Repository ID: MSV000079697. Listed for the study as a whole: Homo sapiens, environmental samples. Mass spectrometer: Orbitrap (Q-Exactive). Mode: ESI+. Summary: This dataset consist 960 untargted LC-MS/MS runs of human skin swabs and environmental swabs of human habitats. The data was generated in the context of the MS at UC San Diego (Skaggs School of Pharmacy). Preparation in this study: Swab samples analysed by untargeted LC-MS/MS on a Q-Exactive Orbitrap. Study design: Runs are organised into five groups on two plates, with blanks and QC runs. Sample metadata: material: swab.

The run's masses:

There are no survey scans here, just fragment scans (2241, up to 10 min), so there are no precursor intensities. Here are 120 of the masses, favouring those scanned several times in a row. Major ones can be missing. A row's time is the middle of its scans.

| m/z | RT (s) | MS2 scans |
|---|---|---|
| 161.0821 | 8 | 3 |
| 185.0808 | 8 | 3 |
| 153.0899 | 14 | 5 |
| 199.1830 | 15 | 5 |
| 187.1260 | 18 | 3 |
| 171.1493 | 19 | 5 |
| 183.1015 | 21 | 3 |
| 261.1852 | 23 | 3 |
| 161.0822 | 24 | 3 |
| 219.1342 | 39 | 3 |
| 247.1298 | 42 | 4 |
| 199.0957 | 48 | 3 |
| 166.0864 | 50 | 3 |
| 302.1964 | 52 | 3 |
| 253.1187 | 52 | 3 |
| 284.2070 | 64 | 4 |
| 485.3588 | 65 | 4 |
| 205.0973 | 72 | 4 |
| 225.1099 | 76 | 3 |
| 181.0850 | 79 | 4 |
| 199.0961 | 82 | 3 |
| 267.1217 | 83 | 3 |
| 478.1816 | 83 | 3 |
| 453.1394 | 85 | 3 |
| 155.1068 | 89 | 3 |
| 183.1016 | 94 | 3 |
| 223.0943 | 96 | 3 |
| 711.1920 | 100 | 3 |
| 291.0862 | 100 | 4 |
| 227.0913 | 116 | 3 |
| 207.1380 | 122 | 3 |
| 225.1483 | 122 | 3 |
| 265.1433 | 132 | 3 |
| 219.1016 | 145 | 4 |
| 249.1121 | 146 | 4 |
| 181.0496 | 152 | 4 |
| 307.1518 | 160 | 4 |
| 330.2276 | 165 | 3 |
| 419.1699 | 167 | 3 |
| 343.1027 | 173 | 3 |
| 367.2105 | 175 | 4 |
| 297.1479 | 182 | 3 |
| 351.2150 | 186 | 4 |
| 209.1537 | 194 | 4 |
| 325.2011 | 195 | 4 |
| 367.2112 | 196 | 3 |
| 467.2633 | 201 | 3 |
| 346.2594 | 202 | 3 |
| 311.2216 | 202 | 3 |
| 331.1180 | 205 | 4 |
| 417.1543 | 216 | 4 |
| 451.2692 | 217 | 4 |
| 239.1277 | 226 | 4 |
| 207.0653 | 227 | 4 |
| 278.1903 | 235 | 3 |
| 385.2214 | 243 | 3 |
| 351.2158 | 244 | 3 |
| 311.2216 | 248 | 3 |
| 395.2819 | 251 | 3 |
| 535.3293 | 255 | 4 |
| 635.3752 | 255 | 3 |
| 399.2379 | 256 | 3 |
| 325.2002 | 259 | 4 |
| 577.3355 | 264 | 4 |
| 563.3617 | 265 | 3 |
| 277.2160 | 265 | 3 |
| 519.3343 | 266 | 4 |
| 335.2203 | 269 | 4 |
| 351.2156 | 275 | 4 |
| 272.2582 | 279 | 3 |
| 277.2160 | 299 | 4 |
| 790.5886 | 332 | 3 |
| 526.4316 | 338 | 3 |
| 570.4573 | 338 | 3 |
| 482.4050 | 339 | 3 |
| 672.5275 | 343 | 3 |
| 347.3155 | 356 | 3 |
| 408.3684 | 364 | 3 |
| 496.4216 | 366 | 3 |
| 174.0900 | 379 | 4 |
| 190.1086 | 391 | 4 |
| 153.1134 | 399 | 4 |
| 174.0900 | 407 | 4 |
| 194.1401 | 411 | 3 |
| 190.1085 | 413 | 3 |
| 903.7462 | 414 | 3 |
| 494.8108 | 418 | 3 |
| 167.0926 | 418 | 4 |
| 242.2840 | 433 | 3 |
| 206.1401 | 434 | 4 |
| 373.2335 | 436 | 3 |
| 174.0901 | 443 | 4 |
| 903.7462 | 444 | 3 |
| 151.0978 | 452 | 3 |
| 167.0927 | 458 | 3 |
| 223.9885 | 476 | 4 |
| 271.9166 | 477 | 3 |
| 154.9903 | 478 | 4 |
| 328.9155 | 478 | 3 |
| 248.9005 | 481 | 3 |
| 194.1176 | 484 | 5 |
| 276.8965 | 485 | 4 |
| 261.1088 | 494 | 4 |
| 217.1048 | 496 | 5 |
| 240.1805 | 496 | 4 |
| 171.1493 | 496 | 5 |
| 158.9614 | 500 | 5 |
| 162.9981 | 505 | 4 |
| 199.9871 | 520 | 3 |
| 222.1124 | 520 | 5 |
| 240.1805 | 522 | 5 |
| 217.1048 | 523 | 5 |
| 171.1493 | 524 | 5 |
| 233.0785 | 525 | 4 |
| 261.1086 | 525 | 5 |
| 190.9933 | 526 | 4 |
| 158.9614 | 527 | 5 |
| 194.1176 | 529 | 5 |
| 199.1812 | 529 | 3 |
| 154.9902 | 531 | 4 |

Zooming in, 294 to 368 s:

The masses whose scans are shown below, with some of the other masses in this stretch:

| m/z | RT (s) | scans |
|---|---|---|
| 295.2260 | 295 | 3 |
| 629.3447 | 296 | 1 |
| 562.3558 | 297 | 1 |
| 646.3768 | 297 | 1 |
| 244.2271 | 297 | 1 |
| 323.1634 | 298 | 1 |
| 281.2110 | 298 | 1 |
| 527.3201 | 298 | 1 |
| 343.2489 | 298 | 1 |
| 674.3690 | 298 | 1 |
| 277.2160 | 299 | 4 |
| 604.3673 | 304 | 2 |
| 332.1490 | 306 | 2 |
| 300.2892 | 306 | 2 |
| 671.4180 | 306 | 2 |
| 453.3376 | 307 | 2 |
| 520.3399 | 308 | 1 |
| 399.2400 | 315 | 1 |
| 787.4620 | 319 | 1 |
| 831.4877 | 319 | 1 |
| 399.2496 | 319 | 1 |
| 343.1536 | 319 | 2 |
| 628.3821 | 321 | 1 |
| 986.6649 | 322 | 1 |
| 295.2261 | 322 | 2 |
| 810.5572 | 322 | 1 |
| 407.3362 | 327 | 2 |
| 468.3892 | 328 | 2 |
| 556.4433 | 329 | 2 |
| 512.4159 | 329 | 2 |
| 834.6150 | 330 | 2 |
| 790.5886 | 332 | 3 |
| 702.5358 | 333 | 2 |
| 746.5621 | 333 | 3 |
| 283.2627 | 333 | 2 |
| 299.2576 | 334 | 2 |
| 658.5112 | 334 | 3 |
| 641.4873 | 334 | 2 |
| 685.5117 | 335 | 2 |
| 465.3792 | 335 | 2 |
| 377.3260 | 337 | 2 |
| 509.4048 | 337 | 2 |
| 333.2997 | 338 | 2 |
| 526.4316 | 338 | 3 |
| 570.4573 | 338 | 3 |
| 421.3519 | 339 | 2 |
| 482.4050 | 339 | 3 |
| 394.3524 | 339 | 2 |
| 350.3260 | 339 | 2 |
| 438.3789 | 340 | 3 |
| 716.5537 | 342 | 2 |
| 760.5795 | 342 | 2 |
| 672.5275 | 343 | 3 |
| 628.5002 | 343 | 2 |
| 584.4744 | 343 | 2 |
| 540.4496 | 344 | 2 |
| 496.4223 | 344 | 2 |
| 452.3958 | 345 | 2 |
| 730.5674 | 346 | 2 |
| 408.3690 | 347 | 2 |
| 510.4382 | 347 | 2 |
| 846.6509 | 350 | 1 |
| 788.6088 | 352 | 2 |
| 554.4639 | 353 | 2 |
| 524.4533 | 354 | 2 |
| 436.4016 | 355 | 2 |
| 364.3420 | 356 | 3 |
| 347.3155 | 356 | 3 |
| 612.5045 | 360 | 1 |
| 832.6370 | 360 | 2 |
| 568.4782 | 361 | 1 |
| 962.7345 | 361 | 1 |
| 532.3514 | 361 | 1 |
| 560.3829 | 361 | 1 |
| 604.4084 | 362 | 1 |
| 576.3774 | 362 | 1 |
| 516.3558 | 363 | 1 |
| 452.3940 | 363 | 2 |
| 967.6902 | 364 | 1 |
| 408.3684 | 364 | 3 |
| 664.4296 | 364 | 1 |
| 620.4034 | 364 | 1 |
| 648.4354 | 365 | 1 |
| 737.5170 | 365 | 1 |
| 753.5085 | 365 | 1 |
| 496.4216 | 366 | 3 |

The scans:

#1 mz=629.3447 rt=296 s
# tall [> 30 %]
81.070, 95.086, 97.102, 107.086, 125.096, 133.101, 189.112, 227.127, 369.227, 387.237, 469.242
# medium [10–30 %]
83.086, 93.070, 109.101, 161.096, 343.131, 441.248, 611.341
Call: Low-mass fragments fit 133.101 C10H13+, 109.101 C8H13+, 107.086 C8H11+, 97.102 C7H13+, 95.086 C7H11+, 93.070 C7H9+, 83.086 C6H11+, 81.070 C6H9+. Tentative formulas, best first: C32H54O10P+ 0.25. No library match.

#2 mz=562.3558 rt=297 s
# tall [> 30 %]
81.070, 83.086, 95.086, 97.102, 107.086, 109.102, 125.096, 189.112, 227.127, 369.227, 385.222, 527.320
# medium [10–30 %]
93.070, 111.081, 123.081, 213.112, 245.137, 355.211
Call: Tentative composition C28H52NO10+.
Peaks: 81.070 C6H9+; 83.086 C6H11+; 93.070 C7H9+; 95.086 C7H11+; 97.102 C7H13+; 107.086 C8H11+; 109.102 C8H13+; 111.081 C7H11O+; 189.112 C9H17O4+; 213.112 C11H17O4+; 227.127 C12H19O4+; 245.137 C12H21O5+; 355.211 C19H31O6+; 369.227 C20H33O6+ loss of C8H19NO4; 385.222 C20H33O7+ loss of C8H19NO3; 527.320 C28H47O9+ loss of H2O + NH3

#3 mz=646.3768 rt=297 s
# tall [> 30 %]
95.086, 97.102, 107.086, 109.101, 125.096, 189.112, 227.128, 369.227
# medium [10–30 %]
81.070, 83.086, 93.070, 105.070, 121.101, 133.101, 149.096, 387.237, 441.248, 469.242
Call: Tentative composition C32H56NO12+. This ion alone may not settle the call.
Peaks: 81.070 C6H9+; 83.086 C6H11+; 93.070 C7H9+; 95.086 C7H11+; 97.102 C7H13+; 105.070 C8H9+; 107.086 C8H11+; 109.101 C8H13+; 121.101 C9H13+; 133.101 C10H13+; 149.096 C10H13O+; 189.112 C9H17O4+; 227.128 C12H19O4+; 369.227 C20H33O6+; 387.237 C20H35O7+; 441.248 C23H37O8+; 469.242 C24H37O9+ loss of C8H19NO3

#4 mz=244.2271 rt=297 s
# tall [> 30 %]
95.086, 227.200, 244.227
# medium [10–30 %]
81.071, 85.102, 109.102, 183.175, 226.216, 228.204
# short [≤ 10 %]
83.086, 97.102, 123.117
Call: [M+H]+ of C14H29NO2; a weak lead is N-lauroylethanolamine, CCCCCCCCCCCC(=O)NCCO or something close to it. Likely class: Organonitrogen compounds.
Peaks: 81.071 C6H9+; 83.086 C6H11+ loss of C8H19NO2; 85.102 C6H13+ loss of C8H17NO2; 95.086 C7H11+; 97.102 C7H13+ loss of C7H17NO2; 109.102 C8H13+; 123.117 C9H15+; 183.175 C12H23O+ loss of C2H7NO; 226.216 C14H28NO+ loss of H2O; 227.200 C14H27O2+ loss of NH3; 244.227 precursor

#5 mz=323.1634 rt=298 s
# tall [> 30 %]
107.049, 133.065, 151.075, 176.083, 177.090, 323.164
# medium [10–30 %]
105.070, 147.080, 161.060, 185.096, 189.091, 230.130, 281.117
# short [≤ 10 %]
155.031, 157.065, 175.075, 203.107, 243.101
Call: Losses from the precursor: C3H6 to 281.117. Tentative formulas, best first: C21H23O3+ 0.75. If C21H23O3+: assigned ions: 281.117 C18H17O3+, 243.101 C15H15O3+, 203.107 C13H15O2+, 189.091 C12H13O2+, 185.096 C13H13O+, 177.090 C11H13O2+, 175.075 C11H11O2+, 161.060 C10H9O2+, 157.065 C11H9O+, 151.075 C9H11O2+, 147.080 C10H11O+, 133.065 C9H9O+, 107.049 C7H7O+, 105.070 C8H9+. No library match.

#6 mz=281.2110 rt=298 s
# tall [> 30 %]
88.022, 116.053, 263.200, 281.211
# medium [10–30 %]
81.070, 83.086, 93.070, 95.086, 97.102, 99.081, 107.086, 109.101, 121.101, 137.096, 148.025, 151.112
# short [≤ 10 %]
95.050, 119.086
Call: C17H29O3+; most likely C17H28O3 as [M+H]+. No structure assigned.
Peaks: 81.070 C6H9+; 83.086 C6H11+ loss of C11H18O3; 93.070 C7H9+ loss of C10H20O3; 95.050 C6H7O+ loss of C11H22O2; 95.086 C7H11+ loss of C10H18O3; 97.102 C7H13+ loss of C10H16O3; 99.081 C6H11O+ loss of C11H18O2; 107.086 C8H11+ loss of C9H18O3; 109.101 C8H13+ loss of C9H16O3; 119.086 C9H11+ loss of C8H18O3; 121.101 C9H13+ loss of C8H16O3; 137.096 C9H13O+ loss of C8H16O2; 151.112 C10H15O+ loss of C7H14O2; 263.200 C17H27O2+ loss of H2O; 281.211 precursor

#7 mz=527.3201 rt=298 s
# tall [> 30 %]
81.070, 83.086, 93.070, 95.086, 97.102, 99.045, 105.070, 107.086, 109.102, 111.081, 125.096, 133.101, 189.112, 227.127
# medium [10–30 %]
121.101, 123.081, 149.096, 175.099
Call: Tentative composition C28H47O9+. This ion alone may not settle the call.
Peaks: 81.070 C6H9+; 83.086 C6H11+; 93.070 C7H9+; 95.086 C7H11+; 97.102 C7H13+; 99.045 C5H7O2+; 105.070 C8H9+; 107.086 C8H11+; 109.102 C8H13+; 111.081 C7H11O+; 121.101 C9H13+; 133.101 C10H13+; 149.096 C10H13O+; 189.112 C9H17O4+; 227.127 C12H19O4+

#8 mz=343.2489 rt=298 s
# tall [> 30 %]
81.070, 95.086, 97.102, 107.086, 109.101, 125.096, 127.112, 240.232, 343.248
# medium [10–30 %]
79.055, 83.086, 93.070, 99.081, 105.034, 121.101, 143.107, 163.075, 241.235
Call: Tentative composition C19H35O5+. This scan alone may not settle the call.
Peaks: 79.055 C6H7+; 81.070 C6H9+; 83.086 C6H11+; 93.070 C7H9+; 95.086 C7H11+; 97.102 C7H13+; 99.081 C6H11O+; 105.034 C7H5O+; 107.086 C8H11+; 109.101 C8H13+; 121.101 C9H13+; 127.112 C8H15O+; 143.107 C8H15O2+; 163.075 C10H11O2+; 343.248 precursor

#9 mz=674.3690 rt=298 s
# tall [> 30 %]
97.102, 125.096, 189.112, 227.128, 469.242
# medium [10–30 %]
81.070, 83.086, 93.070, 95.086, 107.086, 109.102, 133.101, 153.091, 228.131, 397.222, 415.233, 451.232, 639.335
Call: Low-mass fragments fit 133.101 C10H13+, 109.102 C8H13+, 107.086 C8H11+, 97.102 C7H13+, 95.086 C7H11+, 93.070 C7H9+, 83.086 C6H11+, 81.070 C6H9+. No confident formula. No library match.

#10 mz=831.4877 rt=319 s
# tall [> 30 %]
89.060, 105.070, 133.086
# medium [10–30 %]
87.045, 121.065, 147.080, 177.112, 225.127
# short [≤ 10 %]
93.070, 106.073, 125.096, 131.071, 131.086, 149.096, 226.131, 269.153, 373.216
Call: Tentative composition C46H71O13+. This ion alone may not settle the call.
Peaks: 87.045 C4H7O2+; 93.070 C7H9+; 105.070 C8H9+; 121.065 C8H9O+; 131.071 C6H11O3+; 131.086 C10H11+; 147.080 C10H11O+; 149.096 C10H13O+; 225.127 C16H17O+; 269.153 C18H21O2+; 373.216 C26H29O2+

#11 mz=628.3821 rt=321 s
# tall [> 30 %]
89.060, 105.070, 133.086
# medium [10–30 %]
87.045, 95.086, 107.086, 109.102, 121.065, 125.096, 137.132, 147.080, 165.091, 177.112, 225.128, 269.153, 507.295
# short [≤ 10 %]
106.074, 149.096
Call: Low-mass fragments fit 149.096 C10H13O+, 137.132 C10H17+, 133.086 C6H13O3+, 121.065 C8H9O+, 109.102 C8H13+, 107.086 C8H11+, 105.070 C8H9+, 95.086 C7H11+, 89.060 C4H9O2+, 87.045 C4H7O2+. Commonly read as 133.086 (polyethylene glycol unit), 89.060 (polyethylene glycol unit), though other structures fit. Tentative formulas, best first: C34H55NNaO8+ 0.09. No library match.

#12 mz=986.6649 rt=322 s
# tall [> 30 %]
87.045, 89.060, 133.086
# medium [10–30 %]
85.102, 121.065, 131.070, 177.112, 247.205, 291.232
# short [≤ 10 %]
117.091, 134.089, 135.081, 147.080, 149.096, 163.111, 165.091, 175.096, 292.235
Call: Tentatively CCCCCCCCCc1ccc(OCCOCCOCCOCCOCCOCCOCCOCCOCCOCCOCCOCCOCCOCCOCCOCCOCCO)cc1 (C49H92O18, [M+NH4]+).
Peaks: 85.102 C6H13+; 87.045 C4H7O2+; 89.060 C4H9O2+; 117.091 C6H13O2+; 121.065 C8H9O+; 131.070 C6H11O3+; 133.086 C6H13O3+; 147.080 C10H11O+; 149.096 C10H13O+; 163.111 C11H15O+; 165.091 C10H13O2+; 175.096 C8H15O4+; 177.112 C8H17O4+; 247.205 C17H27O+; 291.232 C19H31O2+
Ranked candidates for C49H92O18 [M+NH4]+: CCCCCCCCCc1ccc(OCCOCCOCCOCCOCCOCCOCCOCCOCCOCCOCCOCCOCCOCCOCCOCCOCCO)cc1 (60%); other (40%)

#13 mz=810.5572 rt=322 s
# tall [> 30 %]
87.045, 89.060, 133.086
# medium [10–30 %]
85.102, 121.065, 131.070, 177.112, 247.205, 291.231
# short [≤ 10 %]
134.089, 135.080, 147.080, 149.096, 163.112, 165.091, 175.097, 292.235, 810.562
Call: [M+NH4]+ of C41H76O14; a weak lead is CCCCCCCCCc1ccc(OCCOCCOCCOCCOCCOCCOCCOCCOCCOCCOCCOCCOCCO)cc1 or something close to it. Likely class: Phenol ethers.
Peaks: 85.102 C6H13+; 87.045 C4H7O2+; 89.060 C4H9O2+; 121.065 C8H9O+; 131.070 C6H11O3+; 133.086 C6H13O3+; 147.080 C10H11O+; 149.096 C10H13O+; 163.112 C11H15O+; 165.091 C10H13O2+; 175.097 C8H15O4+; 177.112 C8H17O4+; 247.205 C17H27O+; 291.231 C19H31O2+; 810.562 precursor
Ranked candidates for C41H76O14 [M+NH4]+: CCCCCCCCCc1ccc(OCCOCCOCCOCCOCCOCCOCCOCCOCCOCCOCCOCCOCCO)cc1 (23%); CCCCCCC(C)(C)c1ccc(OCCOCCOCCOCCOCCOCCOCCOCCOCCOCCOCCOCCOCCO)cc1 (5%); CCC(C)CCC(CC)c1ccc(OCCOCCOCCOCCOCCOCCOCCOCCOCCOCCOCCOCCOCCO)cc1 (5%); CCCCCC(C)(CC)c1ccc(OCCOCCOCCOCCOCCOCCOCCOCCOCCOCCOCCOCCOCCO)cc1 (3%); other (64%)

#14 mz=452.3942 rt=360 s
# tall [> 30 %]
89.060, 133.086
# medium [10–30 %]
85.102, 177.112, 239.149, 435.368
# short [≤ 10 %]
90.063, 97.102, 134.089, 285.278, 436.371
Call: [M+NH4]+ of C24H50O6; a weak lead is CCCCCCCCCCCCCCOCCOCCOCCOCCOCCO or something close to it. Likely class: Organooxygen compounds.
Peaks: 85.102 C6H13+; 97.102 C7H13+; 239.149 C10H23O6+; 435.368 C24H51O6+ loss of NH3

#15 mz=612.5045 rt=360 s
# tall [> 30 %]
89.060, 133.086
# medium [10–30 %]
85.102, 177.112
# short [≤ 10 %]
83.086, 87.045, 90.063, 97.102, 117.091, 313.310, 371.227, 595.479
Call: [M+NH4]+ of C32H66O9; a weak lead is CCCCCCCCCCCCCCCCOCCOCCOCCOCCOCCOCCOCCOCCO or something close to it. Likely class: Organooxygen compounds.
Peaks: 83.086 C6H11+; 85.102 C6H13+; 87.045 C4H7O2+; 97.102 C7H13+; 117.091 C6H13O2+; 313.310 C20H41O2+; 371.227 C16H35O9+; 595.479 C32H67O9+ loss of NH3

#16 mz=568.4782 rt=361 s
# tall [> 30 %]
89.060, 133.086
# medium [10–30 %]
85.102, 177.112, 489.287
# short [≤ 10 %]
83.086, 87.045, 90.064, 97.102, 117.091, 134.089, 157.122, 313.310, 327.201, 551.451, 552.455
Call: [M+NH4]+ of C30H62O8; a weak lead is CCCCCCCCCCCCCCCCOCCOCCOCCOCCOCCOCCOCCO or something close to it. Likely class: Organooxygen compounds.
Peaks: 83.086 C6H11+; 85.102 C6H13+; 87.045 C4H7O2+; 97.102 C7H13+; 117.091 C6H13O2+; 157.122 C9H17O2+; 327.201 C14H31O8+; 551.451 C30H63O8+ loss of NH3

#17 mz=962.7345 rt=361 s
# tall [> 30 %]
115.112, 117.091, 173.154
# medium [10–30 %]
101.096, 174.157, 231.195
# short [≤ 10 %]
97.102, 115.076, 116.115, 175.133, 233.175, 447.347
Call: Tentative composition C49H104NO16+.
Peaks: 97.102 C7H13+; 101.096 C6H13O+; 115.076 C6H11O2+; 115.112 C7H15O+; 117.091 C6H13O2+; 173.154 C10H21O2+; 175.133 C9H19O3+; 231.195 C13H27O3+; 233.175 C12H25O4+; 447.347 C28H47O4+
Ranked candidates for C49H100O16 [M+NH4]+: CCCCOCC(C)OCC(C)OCC(C)OCC(C)OCC(C)OCC(C)OCC(C)OCC(C)OCC(C)OCC(C)OCC(C)OCC(C)OCC(C)OCC(C)OCC(C)O (in silico) (13%); other (87%)

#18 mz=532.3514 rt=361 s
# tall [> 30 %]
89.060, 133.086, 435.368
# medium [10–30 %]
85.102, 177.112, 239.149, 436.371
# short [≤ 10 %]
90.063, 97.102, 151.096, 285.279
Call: [M+NH4]+ of C24H50O9S; a weak lead is CCCCCCCCCCCCCCOCCOCCOCCOCCOCCOS(=O)(=O)O or something close to it. Likely class: Organic sulfuric acids and derivatives.
Peaks: 85.102 C6H13+; 89.060 C4H9O2+; 97.102 C7H13+; 133.086 C6H13O3+; 151.096 C6H15O4+; 177.112 C8H17O4+; 239.149 C10H23O6+; 285.279 C18H37O2+; 435.368 C24H51O6+ loss of H3NO3S

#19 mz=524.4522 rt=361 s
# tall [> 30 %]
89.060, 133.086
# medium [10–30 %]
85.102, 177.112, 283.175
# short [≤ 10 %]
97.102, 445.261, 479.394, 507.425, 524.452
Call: [M+NH4]+ of C28H58O7; a weak lead is CCCCCCCCCCCCCCCCOCCOCCOCCOCCOCCOCCO or something close to it. Likely class: Organooxygen compounds.
Peaks: 85.102 C6H13+; 97.102 C7H13+; 283.175 C12H27O7+; 479.394 C26H55O7+ loss of C2H7N; 507.425 C28H59O7+ loss of NH3; 524.452 precursor

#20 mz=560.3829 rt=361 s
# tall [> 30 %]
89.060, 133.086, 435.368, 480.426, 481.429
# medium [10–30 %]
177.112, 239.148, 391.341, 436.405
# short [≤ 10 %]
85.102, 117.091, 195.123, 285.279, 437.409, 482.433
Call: Losses from the precursor: SO3 to 480.426. Low-mass fragments fit 133.086 C6H13O3+, 89.060 C4H9O2+, 85.102 C6H13+. Commonly read as 133.086 (polyethylene glycol unit), 89.060 (polyethylene glycol unit), though other structures fit. No confident formula. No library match.

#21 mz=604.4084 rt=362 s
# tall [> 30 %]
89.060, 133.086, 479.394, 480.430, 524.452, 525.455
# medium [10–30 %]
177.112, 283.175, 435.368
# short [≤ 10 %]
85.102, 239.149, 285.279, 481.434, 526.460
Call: Tentative composition C28H62NO10S+. This spectrum alone may not be enough to confirm it.
Peaks: 85.102 C6H13+; 89.060 C4H9O2+; 133.086 C6H13O3+; 177.112 C8H17O4+; 239.149 C10H23O6+; 283.175 C12H27O7+; 285.279 C18H37O2+; 435.368 C24H51O6+ loss of C4H11NO4S; 479.394 C26H55O7+ loss of C2H7NO3S
Ranked candidates for C28H58O10S [M+NH4]+: CCCCCCCCCCCCCCCCOCCOCCOCCOCCOCCOCCOS(=O)(=O)O (36%); other (64%)

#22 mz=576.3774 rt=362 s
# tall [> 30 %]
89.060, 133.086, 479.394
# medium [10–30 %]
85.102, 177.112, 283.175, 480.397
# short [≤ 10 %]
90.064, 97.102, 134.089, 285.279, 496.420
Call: [M+NH4]+ of C26H54O10S; a weak lead is CCCCCCCCCCCCCCOCCOCCOCCOCCOCCOCCOS(=O)(=O)O or something close to it. Likely class: Organic sulfuric acids and derivatives.
Peaks: 85.102 C6H13+; 89.060 C4H9O2+; 97.102 C7H13+; 133.086 C6H13O3+; 177.112 C8H17O4+; 283.175 C12H27O7+; 285.279 C18H37O2+; 479.394 C26H55O7+ loss of H3NO3S

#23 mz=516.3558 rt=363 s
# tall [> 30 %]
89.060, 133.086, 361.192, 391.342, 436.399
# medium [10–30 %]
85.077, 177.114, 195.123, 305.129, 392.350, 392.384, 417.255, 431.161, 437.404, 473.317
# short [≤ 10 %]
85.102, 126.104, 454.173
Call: Tentative composition C24H54NO8S+. This spectrum alone may not be enough to confirm it.

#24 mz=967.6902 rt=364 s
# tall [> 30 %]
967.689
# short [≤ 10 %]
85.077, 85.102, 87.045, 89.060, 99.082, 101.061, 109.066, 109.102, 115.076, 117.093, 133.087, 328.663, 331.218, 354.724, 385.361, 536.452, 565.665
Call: Tentative composition C49H100NaO16+. This ion alone may not settle the call.

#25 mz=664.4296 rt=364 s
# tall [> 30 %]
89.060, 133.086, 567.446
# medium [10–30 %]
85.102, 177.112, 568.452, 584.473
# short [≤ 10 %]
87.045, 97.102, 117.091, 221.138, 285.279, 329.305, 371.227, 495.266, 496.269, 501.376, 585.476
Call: C30H66NO12S+; most likely C30H62O12S as [M+NH4]+. No structure assigned. Likely class: Organic sulfuric acids and derivatives.
Peaks: 85.102 C6H13+; 87.045 C4H7O2+; 89.060 C4H9O2+; 97.102 C7H13+; 117.091 C6H13O2+; 133.086 C6H13O3+; 177.112 C8H17O4+; 221.138 C10H21O5+; 285.279 C18H37O2+; 329.305 C20H41O3+; 371.227 C16H35O9+; 567.446 C30H63O9+ loss of H3NO3S
Ranked candidates for C30H62O12S [M+NH4]+: CCCCCCCCCCCCCCOCCOCCOCCOCCOCCOCCOCCOCCOS(=O)(=O)O (50%); other (50%)

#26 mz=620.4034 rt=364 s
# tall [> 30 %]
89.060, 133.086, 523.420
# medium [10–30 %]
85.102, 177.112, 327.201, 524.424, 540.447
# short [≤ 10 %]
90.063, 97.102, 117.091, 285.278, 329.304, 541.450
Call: [M+NH4]+ of C28H58O11S; probably CCCCCCCCCCCCCCOCCOCCOCCOCCOCCOCCOCCOS(=O)(=O)O or a near isomer. Likely class: Organic sulfuric acids and derivatives.
Peaks: 85.102 C6H13+; 89.060 C4H9O2+; 97.102 C7H13+; 117.091 C6H13O2+; 133.086 C6H13O3+; 177.112 C8H17O4+; 285.278 C18H37O2+; 327.201 C14H31O8+; 329.304 C20H41O3+; 523.420 C28H59O8+ loss of H3NO3S

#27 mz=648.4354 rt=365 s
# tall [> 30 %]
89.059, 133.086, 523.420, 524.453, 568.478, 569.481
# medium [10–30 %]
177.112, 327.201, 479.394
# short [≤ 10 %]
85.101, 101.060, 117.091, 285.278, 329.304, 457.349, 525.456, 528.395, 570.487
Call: Losses from the precursor: SO3 to 568.478. Low-mass fragments fit 133.086 C6H13O3+, 101.060 C5H9O2+, 89.059 C4H9O2+, 85.101 C6H13+. Commonly read as 133.086 (polyethylene glycol unit), 89.059 (polyethylene glycol unit), though other structures fit. No confident formula. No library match.

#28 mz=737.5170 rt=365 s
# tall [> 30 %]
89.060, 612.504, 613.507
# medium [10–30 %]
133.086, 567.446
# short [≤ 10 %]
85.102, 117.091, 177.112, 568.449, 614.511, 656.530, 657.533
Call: Low-mass fragments fit 133.086 C6H13O3+, 89.060 C4H9O2+, 85.102 C6H13+. Commonly read as 133.086 (polyethylene glycol unit), 89.060 (polyethylene glycol unit), though other structures fit. No confident formula. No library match.

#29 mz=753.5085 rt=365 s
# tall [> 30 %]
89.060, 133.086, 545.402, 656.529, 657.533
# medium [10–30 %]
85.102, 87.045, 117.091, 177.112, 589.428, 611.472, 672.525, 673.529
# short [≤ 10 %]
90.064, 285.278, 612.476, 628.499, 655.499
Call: Low-mass fragments fit 133.086 C6H13O3+, 117.091 C6H13O2+, 89.060 C4H9O2+, 87.045 C4H7O2+, 85.102 C6H13+. Commonly read as 133.086 (polyethylene glycol unit), 89.060 (polyethylene glycol unit), though other structures fit. No confident formula. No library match.

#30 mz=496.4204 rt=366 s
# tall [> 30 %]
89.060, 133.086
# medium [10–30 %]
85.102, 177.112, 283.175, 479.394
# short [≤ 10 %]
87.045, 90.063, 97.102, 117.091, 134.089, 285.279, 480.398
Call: [M+NH4]+ of C26H54O7; a weak lead is 3,6,9,12,15,18-Hexaoxadotriacontan-1-ol, CCCCCCCCCCCCCCOCCOCCOCCOCCOCCOCCO or something close to it. Likely class: Organooxygen compounds.
Peaks: 85.102 C6H13+; 87.045 C4H7O2+; 97.102 C7H13+; 117.091 C6H13O2+; 283.175 C12H27O7+; 479.394 C26H55O7+ loss of NH3

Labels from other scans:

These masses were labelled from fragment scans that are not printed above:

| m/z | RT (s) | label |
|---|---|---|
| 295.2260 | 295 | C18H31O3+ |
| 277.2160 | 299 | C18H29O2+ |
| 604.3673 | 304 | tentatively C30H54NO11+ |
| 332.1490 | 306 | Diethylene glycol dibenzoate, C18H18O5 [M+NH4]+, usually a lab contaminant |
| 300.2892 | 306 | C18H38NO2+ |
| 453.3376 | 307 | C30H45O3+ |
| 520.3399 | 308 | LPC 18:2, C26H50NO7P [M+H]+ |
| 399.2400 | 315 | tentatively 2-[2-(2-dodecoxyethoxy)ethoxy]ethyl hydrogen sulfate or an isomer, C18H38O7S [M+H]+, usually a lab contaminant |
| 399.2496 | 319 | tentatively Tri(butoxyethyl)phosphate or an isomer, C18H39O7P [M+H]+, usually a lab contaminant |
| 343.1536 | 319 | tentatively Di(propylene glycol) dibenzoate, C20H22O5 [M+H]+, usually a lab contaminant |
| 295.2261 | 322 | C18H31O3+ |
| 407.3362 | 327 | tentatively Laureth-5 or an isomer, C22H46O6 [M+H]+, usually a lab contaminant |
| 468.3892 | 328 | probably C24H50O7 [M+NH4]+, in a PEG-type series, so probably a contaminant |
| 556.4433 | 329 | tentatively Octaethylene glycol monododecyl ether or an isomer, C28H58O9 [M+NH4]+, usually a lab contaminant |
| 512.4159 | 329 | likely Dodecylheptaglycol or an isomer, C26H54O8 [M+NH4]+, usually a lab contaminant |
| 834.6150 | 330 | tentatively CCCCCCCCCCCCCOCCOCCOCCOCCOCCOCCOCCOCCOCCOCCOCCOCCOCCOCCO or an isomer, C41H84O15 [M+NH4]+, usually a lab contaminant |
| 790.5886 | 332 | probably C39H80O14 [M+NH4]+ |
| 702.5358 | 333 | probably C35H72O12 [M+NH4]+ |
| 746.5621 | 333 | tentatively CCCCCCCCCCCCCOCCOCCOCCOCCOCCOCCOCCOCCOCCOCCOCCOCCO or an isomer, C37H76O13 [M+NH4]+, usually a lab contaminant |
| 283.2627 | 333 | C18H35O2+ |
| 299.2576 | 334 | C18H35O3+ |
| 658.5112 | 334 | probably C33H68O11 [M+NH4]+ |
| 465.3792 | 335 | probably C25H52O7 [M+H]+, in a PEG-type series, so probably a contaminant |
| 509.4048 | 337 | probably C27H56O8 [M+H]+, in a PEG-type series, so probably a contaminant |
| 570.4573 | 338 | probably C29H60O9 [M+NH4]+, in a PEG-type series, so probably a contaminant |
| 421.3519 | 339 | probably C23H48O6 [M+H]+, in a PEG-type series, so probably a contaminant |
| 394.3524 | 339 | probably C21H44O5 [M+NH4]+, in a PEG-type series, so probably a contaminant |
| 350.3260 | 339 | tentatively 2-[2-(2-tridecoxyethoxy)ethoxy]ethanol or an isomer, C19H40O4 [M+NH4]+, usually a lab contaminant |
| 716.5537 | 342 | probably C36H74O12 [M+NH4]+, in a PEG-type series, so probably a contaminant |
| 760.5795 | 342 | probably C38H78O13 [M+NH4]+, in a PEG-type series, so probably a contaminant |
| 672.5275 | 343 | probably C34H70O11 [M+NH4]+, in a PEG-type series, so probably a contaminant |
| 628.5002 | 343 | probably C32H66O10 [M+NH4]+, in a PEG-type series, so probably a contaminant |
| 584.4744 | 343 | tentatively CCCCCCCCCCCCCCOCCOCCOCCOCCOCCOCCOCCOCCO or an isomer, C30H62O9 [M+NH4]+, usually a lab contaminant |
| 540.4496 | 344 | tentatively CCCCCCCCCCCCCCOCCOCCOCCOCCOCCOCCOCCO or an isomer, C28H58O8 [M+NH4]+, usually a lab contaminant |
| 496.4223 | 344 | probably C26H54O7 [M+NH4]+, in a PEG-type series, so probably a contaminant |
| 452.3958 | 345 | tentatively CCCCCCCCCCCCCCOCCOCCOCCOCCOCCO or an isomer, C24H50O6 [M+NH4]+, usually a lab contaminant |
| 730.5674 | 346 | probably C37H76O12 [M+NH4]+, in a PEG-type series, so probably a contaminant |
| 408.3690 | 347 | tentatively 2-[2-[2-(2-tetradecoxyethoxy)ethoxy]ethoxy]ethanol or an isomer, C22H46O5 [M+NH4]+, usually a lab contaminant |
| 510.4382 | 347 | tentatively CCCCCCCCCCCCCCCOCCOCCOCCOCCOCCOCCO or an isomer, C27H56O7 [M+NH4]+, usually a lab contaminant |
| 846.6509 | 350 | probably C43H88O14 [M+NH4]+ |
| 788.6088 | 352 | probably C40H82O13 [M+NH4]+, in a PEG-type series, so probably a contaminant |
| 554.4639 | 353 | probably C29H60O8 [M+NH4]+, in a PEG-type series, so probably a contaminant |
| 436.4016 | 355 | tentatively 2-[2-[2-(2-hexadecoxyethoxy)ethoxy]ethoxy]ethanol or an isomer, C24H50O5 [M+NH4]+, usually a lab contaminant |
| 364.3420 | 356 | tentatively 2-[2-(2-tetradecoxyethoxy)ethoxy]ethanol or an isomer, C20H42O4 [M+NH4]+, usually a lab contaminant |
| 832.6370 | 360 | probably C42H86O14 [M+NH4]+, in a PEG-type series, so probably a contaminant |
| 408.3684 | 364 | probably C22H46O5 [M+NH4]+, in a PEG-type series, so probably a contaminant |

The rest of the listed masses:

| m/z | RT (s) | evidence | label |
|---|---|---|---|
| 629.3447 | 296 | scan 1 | unknown |
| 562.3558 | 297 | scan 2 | tentatively C28H52NO10+ |
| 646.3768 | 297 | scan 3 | tentatively C32H56NO12+ |
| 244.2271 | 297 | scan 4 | tentatively N-lauroylethanolamine or an isomer, C14H29NO2 [M+H]+ |
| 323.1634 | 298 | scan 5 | unknown |
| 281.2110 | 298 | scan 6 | probably C17H28O3 [M+H]+ |
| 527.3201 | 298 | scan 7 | tentatively C28H47O9+ |
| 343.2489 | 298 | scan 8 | tentatively C19H35O5+ |
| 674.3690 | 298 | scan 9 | unknown |
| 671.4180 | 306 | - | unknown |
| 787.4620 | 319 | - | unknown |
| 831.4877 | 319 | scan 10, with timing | tentatively C46H71O13+, though it may just be [M+K]+ of the molecule that gives 810.5572 (C41H76O14), usually a lab contaminant |
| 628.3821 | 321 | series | likely a PEG-type polymer or detergent, one of a series 44.026 Da apart in neutral mass |
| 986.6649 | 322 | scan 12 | tentatively CCCCCCCCCc1ccc(OCCOCCOCCOCCOCCOCCOCCOCCOCCOCCOCCOCCOCCOCCOCCOCCOCCO)cc1, C49H92O18 [M+NH4]+, usually a lab contaminant |
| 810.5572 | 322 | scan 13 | tentatively CCCCCCCCCc1ccc(OCCOCCOCCOCCOCCOCCOCCOCCOCCOCCOCCOCCOCCO)cc1 or an isomer, C41H76O14 [M+NH4]+, usually a lab contaminant |
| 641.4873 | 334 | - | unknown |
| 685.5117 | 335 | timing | probably [M+H]+ of the molecule that gives 702.5358 (C35H72O12) |
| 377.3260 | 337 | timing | probably [M+H]+ of the molecule that gives 394.3524 (C21H44O5), in a PEG-type series, so probably a contaminant |
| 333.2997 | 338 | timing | probably [M+H]+ of the molecule that gives 350.3260 (tentatively 2-[2-(2-tridecoxyethoxy)ethoxy]ethanol or an isomer), usually a lab contaminant |
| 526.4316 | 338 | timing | probably [M+NH4]+ of the molecule that gives 509.4048 (C27H56O8), in a PEG-type series, so probably a contaminant |
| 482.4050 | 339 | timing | probably [M+NH4]+ of the molecule that gives 465.3792 (C25H52O7), in a PEG-type series, so probably a contaminant |
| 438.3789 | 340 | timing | probably [M+NH4]+ of the molecule that gives 421.3519 (C23H48O6), in a PEG-type series, so probably a contaminant |
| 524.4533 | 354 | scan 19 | tentatively CCCCCCCCCCCCCCCCOCCOCCOCCOCCOCCOCCO or an isomer, C28H58O7 [M+NH4]+, usually a lab contaminant |
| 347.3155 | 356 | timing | probably [M+H]+ of the molecule that gives 364.3420 (tentatively 2-[2-(2-tetradecoxyethoxy)ethoxy]ethanol or an isomer), usually a lab contaminant |
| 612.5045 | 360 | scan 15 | tentatively CCCCCCCCCCCCCCCCOCCOCCOCCOCCOCCOCCOCCOCCO or an isomer, C32H66O9 [M+NH4]+, usually a lab contaminant |
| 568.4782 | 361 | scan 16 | tentatively CCCCCCCCCCCCCCCCOCCOCCOCCOCCOCCOCCOCCO or an isomer, C30H62O8 [M+NH4]+, usually a lab contaminant |
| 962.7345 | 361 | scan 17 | tentatively C49H104NO16+ |
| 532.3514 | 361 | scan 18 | tentatively CCCCCCCCCCCCCCOCCOCCOCCOCCOCCOS(=O)(=O)O or an isomer, C24H50O9S [M+NH4]+, usually a lab contaminant |
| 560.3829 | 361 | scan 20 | unknown |
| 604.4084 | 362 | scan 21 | tentatively C28H62NO10S+ |
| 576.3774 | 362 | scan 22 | tentatively CCCCCCCCCCCCCCOCCOCCOCCOCCOCCOCCOS(=O)(=O)O or an isomer, C26H54O10S [M+NH4]+, usually a lab contaminant |
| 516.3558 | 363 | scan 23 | tentatively C24H54NO8S+ |
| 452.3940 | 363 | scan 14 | tentatively CCCCCCCCCCCCCCOCCOCCOCCOCCOCCO or an isomer, C24H50O6 [M+NH4]+, usually a lab contaminant |
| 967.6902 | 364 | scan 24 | tentatively C49H100NaO16+ |
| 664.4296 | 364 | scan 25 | probably C30H62O12S [M+NH4]+, in a PEG-type series, so probably a contaminant |
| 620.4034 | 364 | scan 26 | likely CCCCCCCCCCCCCCOCCOCCOCCOCCOCCOCCOCCOS(=O)(=O)O or an isomer, C28H58O11S [M+NH4]+, usually a lab contaminant |
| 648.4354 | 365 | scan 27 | unknown |
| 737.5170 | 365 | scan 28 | unknown |
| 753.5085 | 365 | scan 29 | unknown |
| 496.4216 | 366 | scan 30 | tentatively 3,6,9,12,15,18-Hexaoxadotriacontan-1-ol or an isomer, C26H54O7 [M+NH4]+, usually a lab contaminant |

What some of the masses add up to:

- At 333 s, 2 masses probably come from one molecule, C35H72O12: 702.5358 [M+NH4]+ and 685.5117 [M+H]+.
- At 335 s, 2 masses probably come from one molecule, C25H52O7, in a PEG-type series, so probably a contaminant: 465.3792 [M+H]+ and 482.4050 [M+NH4]+.
- At 337 s, 2 masses probably come from one molecule, C27H56O8, in a PEG-type series, so probably a contaminant: 509.4048 [M+H]+ and 526.4316 [M+NH4]+.
- At 339 s, 2 masses probably come from one molecule, C23H48O6, in a PEG-type series, so probably a contaminant: 421.3519 [M+H]+ and 438.3789 [M+NH4]+.
- At 339 s, 2 masses probably come from one molecule, C21H44O5, in a PEG-type series, so probably a contaminant: 394.3524 [M+NH4]+ and 377.3260 [M+H]+.
- At 339 s, 2 masses probably come from one molecule, tentatively 2-[2-(2-tridecoxyethoxy)ethoxy]ethanol or an isomer (C19H40O4), usually a lab contaminant: 350.3260 [M+NH4]+ and 333.2997 [M+H]+.
- At 356 s, 2 masses probably come from one molecule, tentatively 2-[2-(2-tetradecoxyethoxy)ethoxy]ethanol or an isomer (C20H42O4), usually a lab contaminant: 364.3420 [M+NH4]+ and 347.3155 [M+H]+.